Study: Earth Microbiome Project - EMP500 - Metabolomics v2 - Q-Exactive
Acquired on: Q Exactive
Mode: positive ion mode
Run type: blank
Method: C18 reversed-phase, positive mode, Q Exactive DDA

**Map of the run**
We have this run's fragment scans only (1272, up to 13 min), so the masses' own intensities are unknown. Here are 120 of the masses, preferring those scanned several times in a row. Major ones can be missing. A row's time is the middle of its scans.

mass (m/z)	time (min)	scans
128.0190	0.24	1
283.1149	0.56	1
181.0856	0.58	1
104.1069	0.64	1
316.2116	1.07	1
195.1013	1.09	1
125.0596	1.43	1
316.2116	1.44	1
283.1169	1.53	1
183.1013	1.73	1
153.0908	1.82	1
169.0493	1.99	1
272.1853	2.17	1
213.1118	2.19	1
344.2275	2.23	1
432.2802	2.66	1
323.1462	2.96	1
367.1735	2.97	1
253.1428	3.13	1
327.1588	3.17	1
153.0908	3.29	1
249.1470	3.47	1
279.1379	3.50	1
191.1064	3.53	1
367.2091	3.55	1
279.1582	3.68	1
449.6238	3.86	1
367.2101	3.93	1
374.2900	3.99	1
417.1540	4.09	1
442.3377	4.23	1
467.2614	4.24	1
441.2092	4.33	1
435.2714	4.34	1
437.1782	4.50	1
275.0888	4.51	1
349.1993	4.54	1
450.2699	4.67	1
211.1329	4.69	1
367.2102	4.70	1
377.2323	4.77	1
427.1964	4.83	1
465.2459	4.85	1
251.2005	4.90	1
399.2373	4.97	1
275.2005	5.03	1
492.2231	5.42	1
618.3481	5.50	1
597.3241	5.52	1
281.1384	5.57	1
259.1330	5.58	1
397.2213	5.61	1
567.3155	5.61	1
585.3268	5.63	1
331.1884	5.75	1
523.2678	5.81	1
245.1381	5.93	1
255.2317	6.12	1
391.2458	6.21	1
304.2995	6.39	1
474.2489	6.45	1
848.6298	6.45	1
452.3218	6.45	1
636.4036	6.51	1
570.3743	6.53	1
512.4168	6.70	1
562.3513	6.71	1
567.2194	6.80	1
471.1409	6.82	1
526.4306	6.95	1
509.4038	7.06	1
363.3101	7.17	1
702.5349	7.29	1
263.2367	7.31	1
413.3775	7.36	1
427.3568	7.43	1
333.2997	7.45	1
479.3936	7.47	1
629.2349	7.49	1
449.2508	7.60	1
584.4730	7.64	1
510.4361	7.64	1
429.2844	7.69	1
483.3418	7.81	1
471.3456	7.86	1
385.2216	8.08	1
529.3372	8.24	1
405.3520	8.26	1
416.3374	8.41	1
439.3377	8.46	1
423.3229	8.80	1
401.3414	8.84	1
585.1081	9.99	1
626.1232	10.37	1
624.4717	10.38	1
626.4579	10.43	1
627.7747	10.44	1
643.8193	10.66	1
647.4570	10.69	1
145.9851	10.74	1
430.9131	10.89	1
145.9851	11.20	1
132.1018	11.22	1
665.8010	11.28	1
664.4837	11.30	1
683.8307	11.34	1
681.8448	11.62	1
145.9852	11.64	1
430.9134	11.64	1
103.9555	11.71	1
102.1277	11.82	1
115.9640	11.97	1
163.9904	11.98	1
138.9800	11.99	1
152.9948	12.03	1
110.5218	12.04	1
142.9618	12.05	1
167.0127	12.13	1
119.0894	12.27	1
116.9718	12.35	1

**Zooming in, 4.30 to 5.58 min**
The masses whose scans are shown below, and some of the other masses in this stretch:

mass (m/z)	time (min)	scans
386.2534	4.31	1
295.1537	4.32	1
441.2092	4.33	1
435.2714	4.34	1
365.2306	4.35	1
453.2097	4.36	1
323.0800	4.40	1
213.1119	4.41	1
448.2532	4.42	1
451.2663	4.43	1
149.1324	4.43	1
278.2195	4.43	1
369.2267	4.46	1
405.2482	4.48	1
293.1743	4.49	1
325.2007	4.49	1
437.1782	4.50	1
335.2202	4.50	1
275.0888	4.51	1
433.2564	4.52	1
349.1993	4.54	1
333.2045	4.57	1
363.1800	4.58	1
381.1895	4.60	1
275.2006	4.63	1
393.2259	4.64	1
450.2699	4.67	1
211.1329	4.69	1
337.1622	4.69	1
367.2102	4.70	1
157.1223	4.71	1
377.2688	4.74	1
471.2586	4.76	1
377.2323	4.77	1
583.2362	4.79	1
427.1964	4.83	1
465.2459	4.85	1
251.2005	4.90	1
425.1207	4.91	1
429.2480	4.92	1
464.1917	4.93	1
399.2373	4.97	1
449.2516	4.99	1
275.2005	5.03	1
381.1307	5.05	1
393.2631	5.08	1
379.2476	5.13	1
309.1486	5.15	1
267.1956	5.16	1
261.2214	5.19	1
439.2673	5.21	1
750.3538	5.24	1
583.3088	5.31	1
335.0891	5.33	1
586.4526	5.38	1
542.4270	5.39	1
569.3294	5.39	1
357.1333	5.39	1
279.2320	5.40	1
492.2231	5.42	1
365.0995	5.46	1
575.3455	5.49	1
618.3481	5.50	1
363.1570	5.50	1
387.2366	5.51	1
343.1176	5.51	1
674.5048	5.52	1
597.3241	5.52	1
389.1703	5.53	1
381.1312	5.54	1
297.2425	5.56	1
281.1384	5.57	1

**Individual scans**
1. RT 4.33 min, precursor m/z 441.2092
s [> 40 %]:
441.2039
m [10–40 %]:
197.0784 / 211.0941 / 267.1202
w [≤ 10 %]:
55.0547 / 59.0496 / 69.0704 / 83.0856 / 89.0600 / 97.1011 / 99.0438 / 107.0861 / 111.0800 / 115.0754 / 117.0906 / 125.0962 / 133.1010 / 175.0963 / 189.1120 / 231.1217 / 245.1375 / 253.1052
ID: Low-mass fragments fit 133.1010 C10H13+, 125.0962 C8H13O+, 117.0906 C6H13O2+, 115.0754 C6H11O2+, 111.0800 C7H11O+, 99.0438 C5H7O2+, 97.1011 C7H13+, 89.0600 C4H9O2+, 83.0856 C6H11+, 69.0704 C5H9+, 59.0496 C3H7O+, 55.0547 C4H7+. Ranked ion formulas (unconfirmed): C20H34NaO9+, score 0.21.

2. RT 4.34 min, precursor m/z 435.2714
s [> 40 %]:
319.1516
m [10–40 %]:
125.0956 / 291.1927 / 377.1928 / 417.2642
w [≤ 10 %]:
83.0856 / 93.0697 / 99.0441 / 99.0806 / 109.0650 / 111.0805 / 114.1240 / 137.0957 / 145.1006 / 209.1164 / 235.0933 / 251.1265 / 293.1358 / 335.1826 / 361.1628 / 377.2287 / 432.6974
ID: Low-mass fragments fit 145.1006 C11H13+, 125.0956 C8H13O+, 111.0805 C7H11O+, 109.0650 C7H9O+, 99.0441 C5H7O2+, 93.0697 C7H9+.

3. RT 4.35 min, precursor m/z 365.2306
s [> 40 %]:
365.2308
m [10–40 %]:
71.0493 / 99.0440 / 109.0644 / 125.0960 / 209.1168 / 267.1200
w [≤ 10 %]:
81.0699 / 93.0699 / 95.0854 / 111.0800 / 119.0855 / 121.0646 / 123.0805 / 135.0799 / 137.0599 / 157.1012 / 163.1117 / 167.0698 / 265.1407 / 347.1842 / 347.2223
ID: Low-mass fragments fit 163.1117 C11H15O+, 157.1012 C12H13+, 137.0599 C8H9O2+, 135.0799 C9H11O+, 125.0960 C8H13O+, 123.0805 C8H11O+, 121.0646 C8H9O+, 119.0855 C9H11+, 111.0800 C7H11O+, 109.0644 C7H9O+, 99.0440 C5H7O2+, 95.0854 C7H11+, 93.0699 C7H9+, 81.0699 C6H9+, 71.0493 C4H7O+. Ranked ion formulas (unconfirmed): C19H34NaO5+, score 0.12.

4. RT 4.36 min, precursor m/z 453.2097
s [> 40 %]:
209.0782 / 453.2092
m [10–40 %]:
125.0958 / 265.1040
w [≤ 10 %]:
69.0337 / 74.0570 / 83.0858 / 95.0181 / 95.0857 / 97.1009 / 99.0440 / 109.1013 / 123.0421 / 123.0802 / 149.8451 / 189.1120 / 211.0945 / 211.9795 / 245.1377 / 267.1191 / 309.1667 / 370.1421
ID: Likely formula C21H34O9 ([M+Na]+, ion C21H34NaO9+).
Peak assignments: 453.2092 C21H34NaO9+ precursor | 309.1667 C15H26NaO5+ | 265.1040 C12H18NaO5+ | 245.1377 C12H21O5+ | 211.0945 C9H16NaO4+ | 209.0782 C9H14NaO4+ | 189.1120 C9H17O4+ | 125.0958 C8H13O+ | 123.0802 C8H11O+ | 123.0421 C5H8NaO2+ | 99.0440 C5H7O2+ | 97.1009 C7H13+ | 95.0857 C7H11+ | 69.0337 C4H5O+

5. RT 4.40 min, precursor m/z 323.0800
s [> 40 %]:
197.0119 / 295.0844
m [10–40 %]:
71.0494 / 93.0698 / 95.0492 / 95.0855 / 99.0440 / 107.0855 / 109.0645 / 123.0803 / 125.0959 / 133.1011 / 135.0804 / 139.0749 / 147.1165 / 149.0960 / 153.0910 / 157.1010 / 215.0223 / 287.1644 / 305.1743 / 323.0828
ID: Likely metal adduct ion. This scan alone may not settle the call.

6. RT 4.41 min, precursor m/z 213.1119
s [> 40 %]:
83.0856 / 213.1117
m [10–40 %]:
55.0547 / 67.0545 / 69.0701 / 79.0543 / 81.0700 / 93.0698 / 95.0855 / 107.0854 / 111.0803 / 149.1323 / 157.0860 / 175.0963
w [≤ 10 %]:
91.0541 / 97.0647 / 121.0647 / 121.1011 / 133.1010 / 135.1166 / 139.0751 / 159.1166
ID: Likely formula C11H16O4 ([M+H]+, ion C11H17O4+).
Peak assignments: 213.1117 C11H17O4+ precursor | 175.0963 C8H15O4+ (loss of C3H2) | 157.0860 C8H13O3+ (loss of C3H4O) | 139.0751 C8H11O2+ (loss of C3H6O2) | 135.1166 C10H15+ (loss of CH2O4) | 133.1010 C10H13+ (loss of CH4O4) | 121.1011 C9H13+ (loss of C2H4O4) | 121.0647 C8H9O+ (loss of C3H8O3) | 111.0803 C7H11O+ | 107.0854 C8H11+ | 97.0647 C6H9O+ | 95.0855 C7H11+ | 93.0698 C7H9+ | 91.0541 C7H7+ | 83.0856 C6H11+ | 81.0700 C6H9+ | 79.0543 C6H7+ | 69.0701 C5H9+ | 67.0545 C5H7+ | 55.0547 C4H7+
Ranked candidates for C11H16O4 [M+H]+: 8-oxo-8-prop-2-ynoxyoctanoic acid, C#CCOC(=O)CCCCCCC(=O)O 0.42 | something else 0.58

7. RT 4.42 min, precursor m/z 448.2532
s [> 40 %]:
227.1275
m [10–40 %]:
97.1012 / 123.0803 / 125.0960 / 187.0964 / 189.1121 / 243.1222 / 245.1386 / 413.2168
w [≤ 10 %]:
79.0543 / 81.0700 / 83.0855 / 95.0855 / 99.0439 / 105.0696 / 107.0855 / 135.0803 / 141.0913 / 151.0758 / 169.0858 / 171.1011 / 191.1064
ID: Elutes with scan 4, and the two masses fit one molecule, C21H34O9, as [M+Na]+ there and [M+NH4]+ here. So this ion is probably C21H38NO9+.
Peak assignments: 413.2168 C21H33O8+ (loss of H2O + NH3) | 245.1386 C12H21O5+ | 243.1222 C12H19O5+ | 227.1275 C12H19O4+ | 189.1121 C9H17O4+ | 187.0964 C9H15O4+ | 171.1011 C9H15O3+ | 151.0758 C9H11O2+ | 141.0913 C8H13O2+ | 125.0960 C8H13O+ | 123.0803 C8H11O+ | 107.0855 C8H11+ | 105.0696 C8H9+ | 97.1012 C7H13+ | 95.0855 C7H11+ | 81.0700 C6H9+ | 79.0543 C6H7+

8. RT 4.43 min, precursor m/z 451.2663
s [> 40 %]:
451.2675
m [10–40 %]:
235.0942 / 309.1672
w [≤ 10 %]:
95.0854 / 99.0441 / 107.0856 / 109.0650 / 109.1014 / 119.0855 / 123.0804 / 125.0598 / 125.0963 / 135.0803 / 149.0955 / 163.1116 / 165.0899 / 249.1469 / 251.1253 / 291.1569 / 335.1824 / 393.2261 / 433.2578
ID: Likely formula C23H40O7 ([M+Na]+, ion C23H40NaO7+). This scan alone may not settle the call.
Peak assignments: 451.2675 C23H40NaO7+ precursor | 335.1824 C17H28NaO5+ | 309.1672 C15H26NaO5+ | 291.1569 C15H24NaO4+ | 251.1253 C12H20NaO4+ | 249.1469 C13H22NaO3+ | 235.0942 C11H16NaO4+ | 163.1116 C11H15O+ | 149.0955 C10H13O+ | 135.0803 C9H11O+ | 125.0963 C8H13O+ | 125.0598 C7H9O2+ | 123.0804 C8H11O+ | 119.0855 C9H11+ | 109.1014 C8H13+ | 109.0650 C7H9O+ | 107.0856 C8H11+ | 99.0441 C5H7O2+ | 95.0854 C7H11+

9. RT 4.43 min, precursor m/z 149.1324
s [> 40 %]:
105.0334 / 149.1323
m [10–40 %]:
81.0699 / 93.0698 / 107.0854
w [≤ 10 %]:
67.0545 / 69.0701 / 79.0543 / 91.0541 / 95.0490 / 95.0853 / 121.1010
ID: The ion is C11H17+.

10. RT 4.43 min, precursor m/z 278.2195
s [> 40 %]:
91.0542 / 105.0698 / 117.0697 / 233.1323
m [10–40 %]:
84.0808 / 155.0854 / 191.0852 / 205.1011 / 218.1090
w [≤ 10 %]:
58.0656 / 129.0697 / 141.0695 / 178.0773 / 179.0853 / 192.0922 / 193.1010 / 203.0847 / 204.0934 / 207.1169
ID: Low-mass fragments fit 84.0808 C5H10N+, 58.0656 C3H8N+. Commonly read as 84.0808 (lysine or pipecolate immonium), though other structures fit.

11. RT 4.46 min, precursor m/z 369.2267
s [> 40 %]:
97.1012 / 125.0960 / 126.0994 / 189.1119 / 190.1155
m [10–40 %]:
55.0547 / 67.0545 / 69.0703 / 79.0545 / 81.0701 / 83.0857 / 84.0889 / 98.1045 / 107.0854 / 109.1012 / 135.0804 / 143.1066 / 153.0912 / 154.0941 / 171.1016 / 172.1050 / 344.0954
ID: Tentative composition C20H33O6+.
Peak assignments: 189.1119 C9H17O4+ | 171.1016 C9H15O3+ | 153.0912 C9H13O2+ | 143.1066 C8H15O2+ | 135.0804 C9H11O+ | 125.0960 C8H13O+ | 109.1012 C8H13+ | 107.0854 C8H11+ | 97.1012 C7H13+ | 83.0857 C6H11+ | 81.0701 C6H9+ | 79.0545 C6H7+ | 69.0703 C5H9+ | 67.0545 C5H7+ | 55.0547 C4H7+

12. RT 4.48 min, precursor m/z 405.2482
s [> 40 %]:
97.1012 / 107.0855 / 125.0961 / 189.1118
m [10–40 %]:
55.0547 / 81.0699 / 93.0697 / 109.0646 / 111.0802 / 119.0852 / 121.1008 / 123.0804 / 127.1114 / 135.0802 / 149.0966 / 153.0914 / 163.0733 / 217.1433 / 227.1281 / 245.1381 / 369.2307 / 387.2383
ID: Tentative composition C20H37O8+.
Peak assignments: 387.2383 C20H35O7+ (loss of H2O) | 245.1381 C12H21O5+ | 227.1281 C12H19O4+ | 217.1433 C11H21O4+ | 189.1118 C9H17O4+ | 153.0914 C9H13O2+ | 149.0966 C10H13O+ | 135.0802 C9H11O+ | 127.1114 C8H15O+ | 125.0961 C8H13O+ | 123.0804 C8H11O+ | 121.1008 C9H13+ | 119.0852 C9H11+ | 111.0802 C7H11O+ | 109.0646 C7H9O+ | 107.0855 C8H11+ | 97.1012 C7H13+ | 93.0697 C7H9+ | 81.0699 C6H9+ | 55.0547 C4H7+

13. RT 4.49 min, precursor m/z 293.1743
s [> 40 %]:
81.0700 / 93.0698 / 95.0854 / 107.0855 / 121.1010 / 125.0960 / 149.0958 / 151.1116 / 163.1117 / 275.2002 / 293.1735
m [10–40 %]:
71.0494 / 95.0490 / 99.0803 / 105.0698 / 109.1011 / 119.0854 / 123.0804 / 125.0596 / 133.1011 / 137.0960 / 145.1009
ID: The ion is C17H25O4+.
Peak assignments: 293.1735 C17H25O4+ precursor | 163.1117 C11H15O+ | 151.1116 C10H15O+ | 149.0958 C10H13O+ | 145.1009 C11H13+ | 137.0960 C9H13O+ | 133.1011 C10H13+ | 125.0960 C8H13O+ | 125.0596 C7H9O2+ | 123.0804 C8H11O+ | 121.1010 C9H13+ | 119.0854 C9H11+ | 109.1011 C8H13+ | 107.0855 C8H11+ | 105.0698 C8H9+ | 99.0803 C6H11O+ | 95.0854 C7H11+ | 95.0490 C6H7O+ | 93.0698 C7H9+ | 81.0700 C6H9+ | 71.0494 C4H7O+

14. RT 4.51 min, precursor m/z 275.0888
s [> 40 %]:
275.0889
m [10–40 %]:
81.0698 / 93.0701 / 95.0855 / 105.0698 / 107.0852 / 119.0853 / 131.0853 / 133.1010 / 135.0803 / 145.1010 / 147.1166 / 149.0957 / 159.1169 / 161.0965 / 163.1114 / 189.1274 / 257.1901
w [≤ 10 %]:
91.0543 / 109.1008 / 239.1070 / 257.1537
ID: Likely formula C13H16O5 ([M+Na]+, ion C13H16NaO5+).
Peak assignments: 275.0889 C13H16NaO5+ precursor | 163.1114 C11H15O+ | 161.0965 C11H13O+ | 149.0957 C10H13O+ | 147.1166 C11H15+ | 145.1010 C11H13+ | 135.0803 C9H11O+ | 133.1010 C10H13+ | 131.0853 C10H11+ | 119.0853 C9H11+ | 109.1008 C8H13+ | 107.0852 C8H11+ | 105.0698 C8H9+ | 95.0855 C7H11+ | 93.0701 C7H9+ | 91.0543 C7H7+ | 81.0698 C6H9+

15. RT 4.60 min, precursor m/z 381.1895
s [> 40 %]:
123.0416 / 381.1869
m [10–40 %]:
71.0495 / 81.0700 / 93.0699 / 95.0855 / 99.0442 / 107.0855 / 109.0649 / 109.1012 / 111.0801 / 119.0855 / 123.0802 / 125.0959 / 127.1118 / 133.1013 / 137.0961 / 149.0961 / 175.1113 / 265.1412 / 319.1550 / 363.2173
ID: Low-mass fragments fit 149.0961 C10H13O+, 137.0961 C9H13O+, 133.1013 C10H13+, 127.1118 C8H15O+, 125.0959 C8H13O+, 123.0802 C8H11O+, 119.0855 C9H11+, 111.0801 C7H11O+, 109.1012 C8H13+, 109.0649 C7H9O+, 107.0855 C8H11+, 99.0442 C5H7O2+, 95.0855 C7H11+, 93.0699 C7H9+, 81.0700 C6H9+, 71.0495 C4H7O+.

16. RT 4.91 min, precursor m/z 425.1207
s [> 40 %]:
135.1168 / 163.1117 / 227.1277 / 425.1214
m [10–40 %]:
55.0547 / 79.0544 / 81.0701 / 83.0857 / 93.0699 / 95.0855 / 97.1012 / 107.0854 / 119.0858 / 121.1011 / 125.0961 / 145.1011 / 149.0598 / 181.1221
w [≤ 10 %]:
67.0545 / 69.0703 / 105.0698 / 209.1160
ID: Ranked ion formulas (unconfirmed): C16H26O11P+, score 0.67; C21H22NaO8+, score 0.26. Under C16H26O11P+: fragments: 227.1277 C12H19O4+, 181.1221 C11H17O2+, 163.1117 C11H15O+, 149.0598 C9H9O2+, 145.1011 C11H13+, 135.1168 C10H15+, 125.0961 C8H13O+, 121.1011 C9H13+, 119.0858 C9H11+, 107.0854 C8H11+, 105.0698 C8H9+, 97.1012 C7H13+, 95.0855 C7H11+, 93.0699 C7H9+, 83.0857 C6H11+, 81.0701 C6H9+, 79.0544 C6H7+, 69.0703 C5H9+, 67.0545 C5H7+, 55.0547 C4H7+.

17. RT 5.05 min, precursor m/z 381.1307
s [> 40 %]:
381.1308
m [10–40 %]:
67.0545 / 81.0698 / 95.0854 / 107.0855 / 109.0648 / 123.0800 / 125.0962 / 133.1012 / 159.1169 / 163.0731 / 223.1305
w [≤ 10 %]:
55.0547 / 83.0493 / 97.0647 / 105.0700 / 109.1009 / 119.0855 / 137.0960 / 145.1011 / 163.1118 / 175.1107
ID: Likely formula C20H22O6 ([M+Na]+, ion C20H22NaO6+).
Peak assignments: 381.1308 C20H22NaO6+ precursor | 175.1107 C12H15O+ | 163.1118 C11H15O+ | 163.0731 C8H12NaO2+ | 159.1169 C12H15+ | 145.1011 C11H13+ | 137.0960 C9H13O+ | 133.1012 C10H13+ | 125.0962 C8H13O+ | 123.0800 C8H11O+ | 119.0855 C9H11+ | 109.1009 C8H13+ | 109.0648 C7H9O+ | 107.0855 C8H11+ | 105.0700 C8H9+ | 97.0647 C6H9O+ | 95.0854 C7H11+ | 83.0493 C5H7O+ | 81.0698 C6H9+ | 67.0545 C5H7+ | 55.0547 C4H7+
Ranked candidates for C20H22O6 [M+Na]+: pinoresinol, COc1cc(C2OCC3C(c4ccc(O)c(OC)c4)OCC23)ccc1O 0.13 | something else 0.87

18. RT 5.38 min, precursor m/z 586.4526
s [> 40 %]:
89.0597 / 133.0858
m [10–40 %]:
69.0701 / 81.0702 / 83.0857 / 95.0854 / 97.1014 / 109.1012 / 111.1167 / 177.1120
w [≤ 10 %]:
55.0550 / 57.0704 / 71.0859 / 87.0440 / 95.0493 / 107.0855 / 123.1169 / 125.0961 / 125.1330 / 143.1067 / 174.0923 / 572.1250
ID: Likely formula C29H60O10 ([M+NH4]+, ion C29H64NO10+).
Peak assignments: 177.1120 C8H17O4+ | 143.1067 C8H15O2+ | 133.0858 C6H13O3+ | 125.1330 C9H17+ | 125.0961 C8H13O+ | 123.1169 C9H15+ | 111.1167 C8H15+ | 109.1012 C8H13+ | 107.0855 C8H11+ | 97.1014 C7H13+ | 95.0854 C7H11+ | 89.0597 C4H9O2+ | 87.0440 C4H7O2+ | 83.0857 C6H11+ | 81.0702 C6H9+ | 71.0859 C5H11+ | 69.0701 C5H9+ | 57.0704 C4H9+ | 55.0550 C4H7+
Ranked candidates for C29H60O10 [M+NH4]+: CCCCCCCCCCCC(O)COCCOCCOCCOCCOCCOCCOCCOCCO (in silico) 0.11 | CCCCCCCCCCCOCCOCCOCCOCCOCCOCCOCCOCCOCCO 0.05 | something else 0.84

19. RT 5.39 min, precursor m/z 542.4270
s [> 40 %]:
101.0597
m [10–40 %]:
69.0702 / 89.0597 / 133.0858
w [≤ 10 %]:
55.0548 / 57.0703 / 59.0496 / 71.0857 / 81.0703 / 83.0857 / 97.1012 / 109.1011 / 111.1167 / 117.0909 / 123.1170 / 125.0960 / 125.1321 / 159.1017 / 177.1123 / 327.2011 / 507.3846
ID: Tentative composition C27H60NO9+. This scan alone may not settle the call.
Peak assignments: 327.2011 C14H31O8+ | 177.1123 C8H17O4+ | 133.0858 C6H13O3+ | 111.1167 C8H15+ | 101.0597 C5H9O2+ | 97.1012 C7H13+ | 89.0597 C4H9O2+ | 83.0857 C6H11+ | 69.0702 C5H9+ | 59.0496 C3H7O+

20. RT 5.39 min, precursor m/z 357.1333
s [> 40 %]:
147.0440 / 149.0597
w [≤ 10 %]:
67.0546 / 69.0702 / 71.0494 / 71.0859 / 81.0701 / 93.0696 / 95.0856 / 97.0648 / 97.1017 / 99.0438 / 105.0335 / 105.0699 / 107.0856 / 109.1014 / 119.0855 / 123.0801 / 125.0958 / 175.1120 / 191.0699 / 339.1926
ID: Likely formula C20H20O6 ([M+H]+, ion C20H21O6+).
Peak assignments: 191.0699 C11H11O3+ | 149.0597 C9H9O2+ | 147.0440 C9H7O2+ | 107.0856 C8H11+ | 105.0335 C7H5O+ | 95.0856 C7H11+ | 67.0546 C5H7+

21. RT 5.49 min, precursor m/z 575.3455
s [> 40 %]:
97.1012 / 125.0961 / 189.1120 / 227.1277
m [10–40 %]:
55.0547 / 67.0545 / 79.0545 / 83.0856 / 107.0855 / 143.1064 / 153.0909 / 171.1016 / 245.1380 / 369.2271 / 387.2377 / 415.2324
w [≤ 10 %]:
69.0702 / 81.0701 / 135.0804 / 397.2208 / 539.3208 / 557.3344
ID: Low-mass fragments fit 171.1016 C9H15O3+, 143.1064 C8H15O2+, 135.0804 C9H11O+, 125.0961 C8H13O+, 107.0855 C8H11+, 97.1012 C7H13+, 83.0856 C6H11+, 81.0701 C6H9+, 79.0545 C6H7+, 69.0702 C5H9+, 67.0545 C5H7+, 55.0547 C4H7+. Ranked ion formulas (unconfirmed): C28H52N2O8P+, score 0.16; C30H47N4O7+, score 0.16.

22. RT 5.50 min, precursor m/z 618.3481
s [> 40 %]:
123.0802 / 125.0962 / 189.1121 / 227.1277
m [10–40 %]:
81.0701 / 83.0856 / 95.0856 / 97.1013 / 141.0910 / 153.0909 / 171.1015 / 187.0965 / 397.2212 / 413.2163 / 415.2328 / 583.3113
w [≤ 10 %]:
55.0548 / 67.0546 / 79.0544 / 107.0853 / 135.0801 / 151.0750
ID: Tentative composition C30H52NO12+. Another ion of the same compound would help confirm this.
Peak assignments: 583.3113 C30H47O11+ (loss of H2O + NH3) | 415.2328 C21H35O8+ | 413.2163 C21H33O8+ | 397.2212 C21H33O7+ | 227.1277 C12H19O4+ | 189.1121 C9H17O4+ | 187.0965 C9H15O4+ | 171.1015 C9H15O3+ | 153.0909 C9H13O2+ | 151.0750 C9H11O2+ | 141.0910 C8H13O2+ | 135.0801 C9H11O+ | 125.0962 C8H13O+ | 123.0802 C8H11O+ | 107.0853 C8H11+ | 97.1013 C7H13+ | 95.0856 C7H11+ | 83.0856 C6H11+ | 81.0701 C6H9+ | 79.0544 C6H7+ | 67.0546 C5H7+ | 55.0548 C4H7+

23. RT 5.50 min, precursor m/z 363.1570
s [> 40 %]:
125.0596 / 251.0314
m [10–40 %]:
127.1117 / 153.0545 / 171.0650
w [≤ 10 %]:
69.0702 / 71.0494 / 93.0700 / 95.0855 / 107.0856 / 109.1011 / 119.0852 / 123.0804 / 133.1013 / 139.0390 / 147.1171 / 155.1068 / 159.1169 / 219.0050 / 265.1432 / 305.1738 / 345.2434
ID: Tentative composition C16H28O7P+. This scan alone may not settle the call.
Peak assignments: 265.1432 C15H21O4+ | 251.0314 C8H12O7P+ | 219.0050 C7H8O6P+ | 171.0650 C8H11O4+ | 159.1169 C12H15+ | 155.1068 C9H15O2+ | 153.0545 C8H9O3+ | 147.1171 C11H15+ | 139.0390 C7H7O3+ | 133.1013 C10H13+ | 127.1117 C8H15O+ | 125.0596 C7H9O2+ | 123.0804 C8H11O+ | 119.0852 C9H11+ | 109.1011 C8H13+ | 107.0856 C8H11+ | 95.0855 C7H11+ | 93.0700 C7H9+ | 71.0494 C4H7O+ | 69.0702 C5H9+

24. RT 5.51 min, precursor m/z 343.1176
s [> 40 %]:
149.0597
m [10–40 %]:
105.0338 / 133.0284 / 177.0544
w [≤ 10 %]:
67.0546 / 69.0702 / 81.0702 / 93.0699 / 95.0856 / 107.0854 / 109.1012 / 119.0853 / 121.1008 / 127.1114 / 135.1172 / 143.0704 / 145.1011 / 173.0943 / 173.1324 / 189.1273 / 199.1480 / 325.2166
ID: Likely formula C19H18O6 ([M+H]+, ion C19H19O6+).
Peak assignments: 177.0544 C10H9O3+ | 149.0597 C9H9O2+ | 145.1011 C11H13+ | 143.0704 C7H11O3+ | 133.0284 C8H5O2+ | 121.1008 C9H13+ | 119.0853 C9H11+ | 109.1012 C8H13+ | 107.0854 C8H11+ | 105.0338 C7H5O+ | 95.0856 C7H11+ | 93.0699 C7H9+ | 81.0702 C6H9+ | 69.0702 C5H9+ | 67.0546 C5H7+

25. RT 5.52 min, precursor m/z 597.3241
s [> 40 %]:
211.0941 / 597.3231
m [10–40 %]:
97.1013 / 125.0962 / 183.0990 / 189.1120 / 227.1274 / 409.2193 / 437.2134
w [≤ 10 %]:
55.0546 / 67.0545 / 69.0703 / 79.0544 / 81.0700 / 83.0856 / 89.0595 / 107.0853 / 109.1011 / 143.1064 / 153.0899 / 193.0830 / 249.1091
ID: Tentative composition C29H50NaO11+.
Peak assignments: 597.3231 C29H50NaO11+ precursor | 437.2134 C21H34NaO8+ | 409.2193 C20H34NaO7+ | 249.1091 C12H18NaO4+ | 227.1274 C12H19O4+ | 211.0941 C9H16NaO4+ | 193.0830 C9H14NaO3+ | 189.1120 C9H17O4+ | 183.0990 C8H16NaO3+ | 143.1064 C8H15O2+ | 125.0962 C8H13O+ | 109.1011 C8H13+ | 107.0853 C8H11+ | 97.1013 C7H13+ | 89.0595 C4H9O2+ | 83.0856 C6H11+ | 81.0700 C6H9+ | 79.0544 C6H7+ | 69.0703 C5H9+ | 67.0545 C5H7+ | 55.0546 C4H7+

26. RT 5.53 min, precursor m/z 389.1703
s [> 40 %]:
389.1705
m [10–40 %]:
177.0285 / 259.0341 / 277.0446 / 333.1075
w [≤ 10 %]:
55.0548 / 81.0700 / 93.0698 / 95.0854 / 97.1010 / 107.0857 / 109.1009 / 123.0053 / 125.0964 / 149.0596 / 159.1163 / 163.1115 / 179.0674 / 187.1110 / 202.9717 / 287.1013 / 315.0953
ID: Likely formula C16H31O7P ([M+Na]+, ion C16H31NaO7P+). Likely class: Organic phosphonic acids and derivatives.
Peak assignments: 389.1705 C16H31NaO7P+ precursor | 333.1075 C12H23NaO7P+ (loss of C4H8) | 287.1013 C11H21NaO5P+ | 277.0446 C8H15NaO7P+ | 259.0341 C8H13NaO6P+ | 202.9717 C4H5NaO6P+ | 187.1110 C13H15O+ | 179.0674 C8H12NaO3+ | 177.0285 C4H11NaO4P+ | 163.1115 C11H15O+ | 159.1163 C12H15+ | 149.0596 C9H9O2+ | 125.0964 C8H13O+ | 123.0053 C4H4NaO3+ | 109.1009 C8H13+ | 107.0857 C8H11+ | 97.1010 C7H13+ | 95.0854 C7H11+ | 93.0698 C7H9+ | 81.0700 C6H9+ | 55.0548 C4H7+

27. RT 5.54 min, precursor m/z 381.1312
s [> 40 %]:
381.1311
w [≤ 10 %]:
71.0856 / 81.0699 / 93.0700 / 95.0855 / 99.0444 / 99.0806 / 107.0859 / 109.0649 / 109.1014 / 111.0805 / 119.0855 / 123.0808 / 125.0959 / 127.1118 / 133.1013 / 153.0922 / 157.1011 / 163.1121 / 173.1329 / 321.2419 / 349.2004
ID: Tentative composition C20H22NaO6+.
Peak assignments: 381.1311 C20H22NaO6+ precursor | 173.1329 C13H17+ | 163.1121 C11H15O+ | 157.1011 C12H13+ | 133.1013 C10H13+ | 127.1118 C8H15O+ | 125.0959 C8H13O+ | 123.0808 C8H11O+ | 119.0855 C9H11+ | 111.0805 C7H11O+ | 109.1014 C8H13+ | 109.0649 C7H9O+ | 107.0859 C8H11+ | 99.0806 C6H11O+ | 99.0444 C5H7O2+ | 95.0855 C7H11+ | 93.0700 C7H9+ | 81.0699 C6H9+ | 71.0856 C5H11+

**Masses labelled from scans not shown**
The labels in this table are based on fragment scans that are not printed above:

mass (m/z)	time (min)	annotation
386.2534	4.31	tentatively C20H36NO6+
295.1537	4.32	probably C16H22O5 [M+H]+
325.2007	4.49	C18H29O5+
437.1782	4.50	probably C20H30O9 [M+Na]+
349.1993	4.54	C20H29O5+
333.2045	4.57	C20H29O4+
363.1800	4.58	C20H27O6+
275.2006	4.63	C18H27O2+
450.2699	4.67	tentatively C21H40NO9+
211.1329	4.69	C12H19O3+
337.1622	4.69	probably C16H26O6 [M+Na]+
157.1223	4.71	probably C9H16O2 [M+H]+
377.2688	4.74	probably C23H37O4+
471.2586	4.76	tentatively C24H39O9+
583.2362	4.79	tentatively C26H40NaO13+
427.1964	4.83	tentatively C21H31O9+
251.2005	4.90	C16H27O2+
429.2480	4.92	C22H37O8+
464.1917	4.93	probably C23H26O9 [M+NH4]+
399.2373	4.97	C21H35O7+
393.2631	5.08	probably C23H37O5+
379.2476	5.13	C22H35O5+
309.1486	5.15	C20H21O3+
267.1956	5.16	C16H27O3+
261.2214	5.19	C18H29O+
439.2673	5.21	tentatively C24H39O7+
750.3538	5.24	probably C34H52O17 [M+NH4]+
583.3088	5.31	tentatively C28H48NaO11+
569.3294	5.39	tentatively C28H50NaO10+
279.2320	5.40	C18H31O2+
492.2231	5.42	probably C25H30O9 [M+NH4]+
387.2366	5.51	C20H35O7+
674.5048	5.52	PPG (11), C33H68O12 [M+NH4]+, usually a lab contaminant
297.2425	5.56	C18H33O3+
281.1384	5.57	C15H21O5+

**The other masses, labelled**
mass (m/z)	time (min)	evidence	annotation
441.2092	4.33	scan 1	unknown
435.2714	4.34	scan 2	unknown
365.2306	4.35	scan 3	unknown
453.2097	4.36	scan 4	probably C21H34O9 [M+Na]+
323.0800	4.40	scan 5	probably a metal adduct ion
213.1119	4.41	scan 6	probably C11H16O4 [M+H]+
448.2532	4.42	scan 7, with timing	probably [M+NH4]+ of the molecule that gives 453.2097 (C21H34O9)
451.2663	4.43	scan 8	probably C23H40O7 [M+Na]+
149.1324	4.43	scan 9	probably C11H17+
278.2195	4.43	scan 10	unknown
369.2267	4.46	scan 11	tentatively C20H33O6+
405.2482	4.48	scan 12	tentatively C20H37O8+
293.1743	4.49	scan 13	C17H25O4+
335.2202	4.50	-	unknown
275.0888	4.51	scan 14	probably C13H16O5 [M+Na]+
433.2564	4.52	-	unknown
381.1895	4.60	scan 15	unknown
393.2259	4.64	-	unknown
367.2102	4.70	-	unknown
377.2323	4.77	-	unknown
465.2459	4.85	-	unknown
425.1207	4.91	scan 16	unknown
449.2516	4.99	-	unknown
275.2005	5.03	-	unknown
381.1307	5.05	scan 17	probably C20H22O6 [M+Na]+
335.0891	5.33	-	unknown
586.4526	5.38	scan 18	probably C29H60O10 [M+NH4]+
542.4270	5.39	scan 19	tentatively C27H60NO9+
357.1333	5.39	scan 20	probably C20H20O6 [M+H]+
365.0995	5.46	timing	probably [M+Na]+ of the molecule that gives 343.1176 (C19H18O6)
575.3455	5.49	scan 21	unknown
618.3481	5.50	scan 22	tentatively C30H52NO12+
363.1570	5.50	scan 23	tentatively C16H28O7P+
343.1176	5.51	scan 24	probably C19H18O6 [M+H]+
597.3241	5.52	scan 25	tentatively C29H50NaO11+
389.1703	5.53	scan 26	probably C16H31O7P [M+Na]+
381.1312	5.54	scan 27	tentatively C20H22NaO6+

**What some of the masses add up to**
- At 4.36 min, 2 masses probably come from one molecule, C21H34O9: 453.2097 [M+Na]+ and 448.2532 [M+NH4]+.
- At 5.51 min, 2 masses probably come from one molecule, C19H18O6: 343.1176 [M+H]+ and 365.0995 [M+Na]+.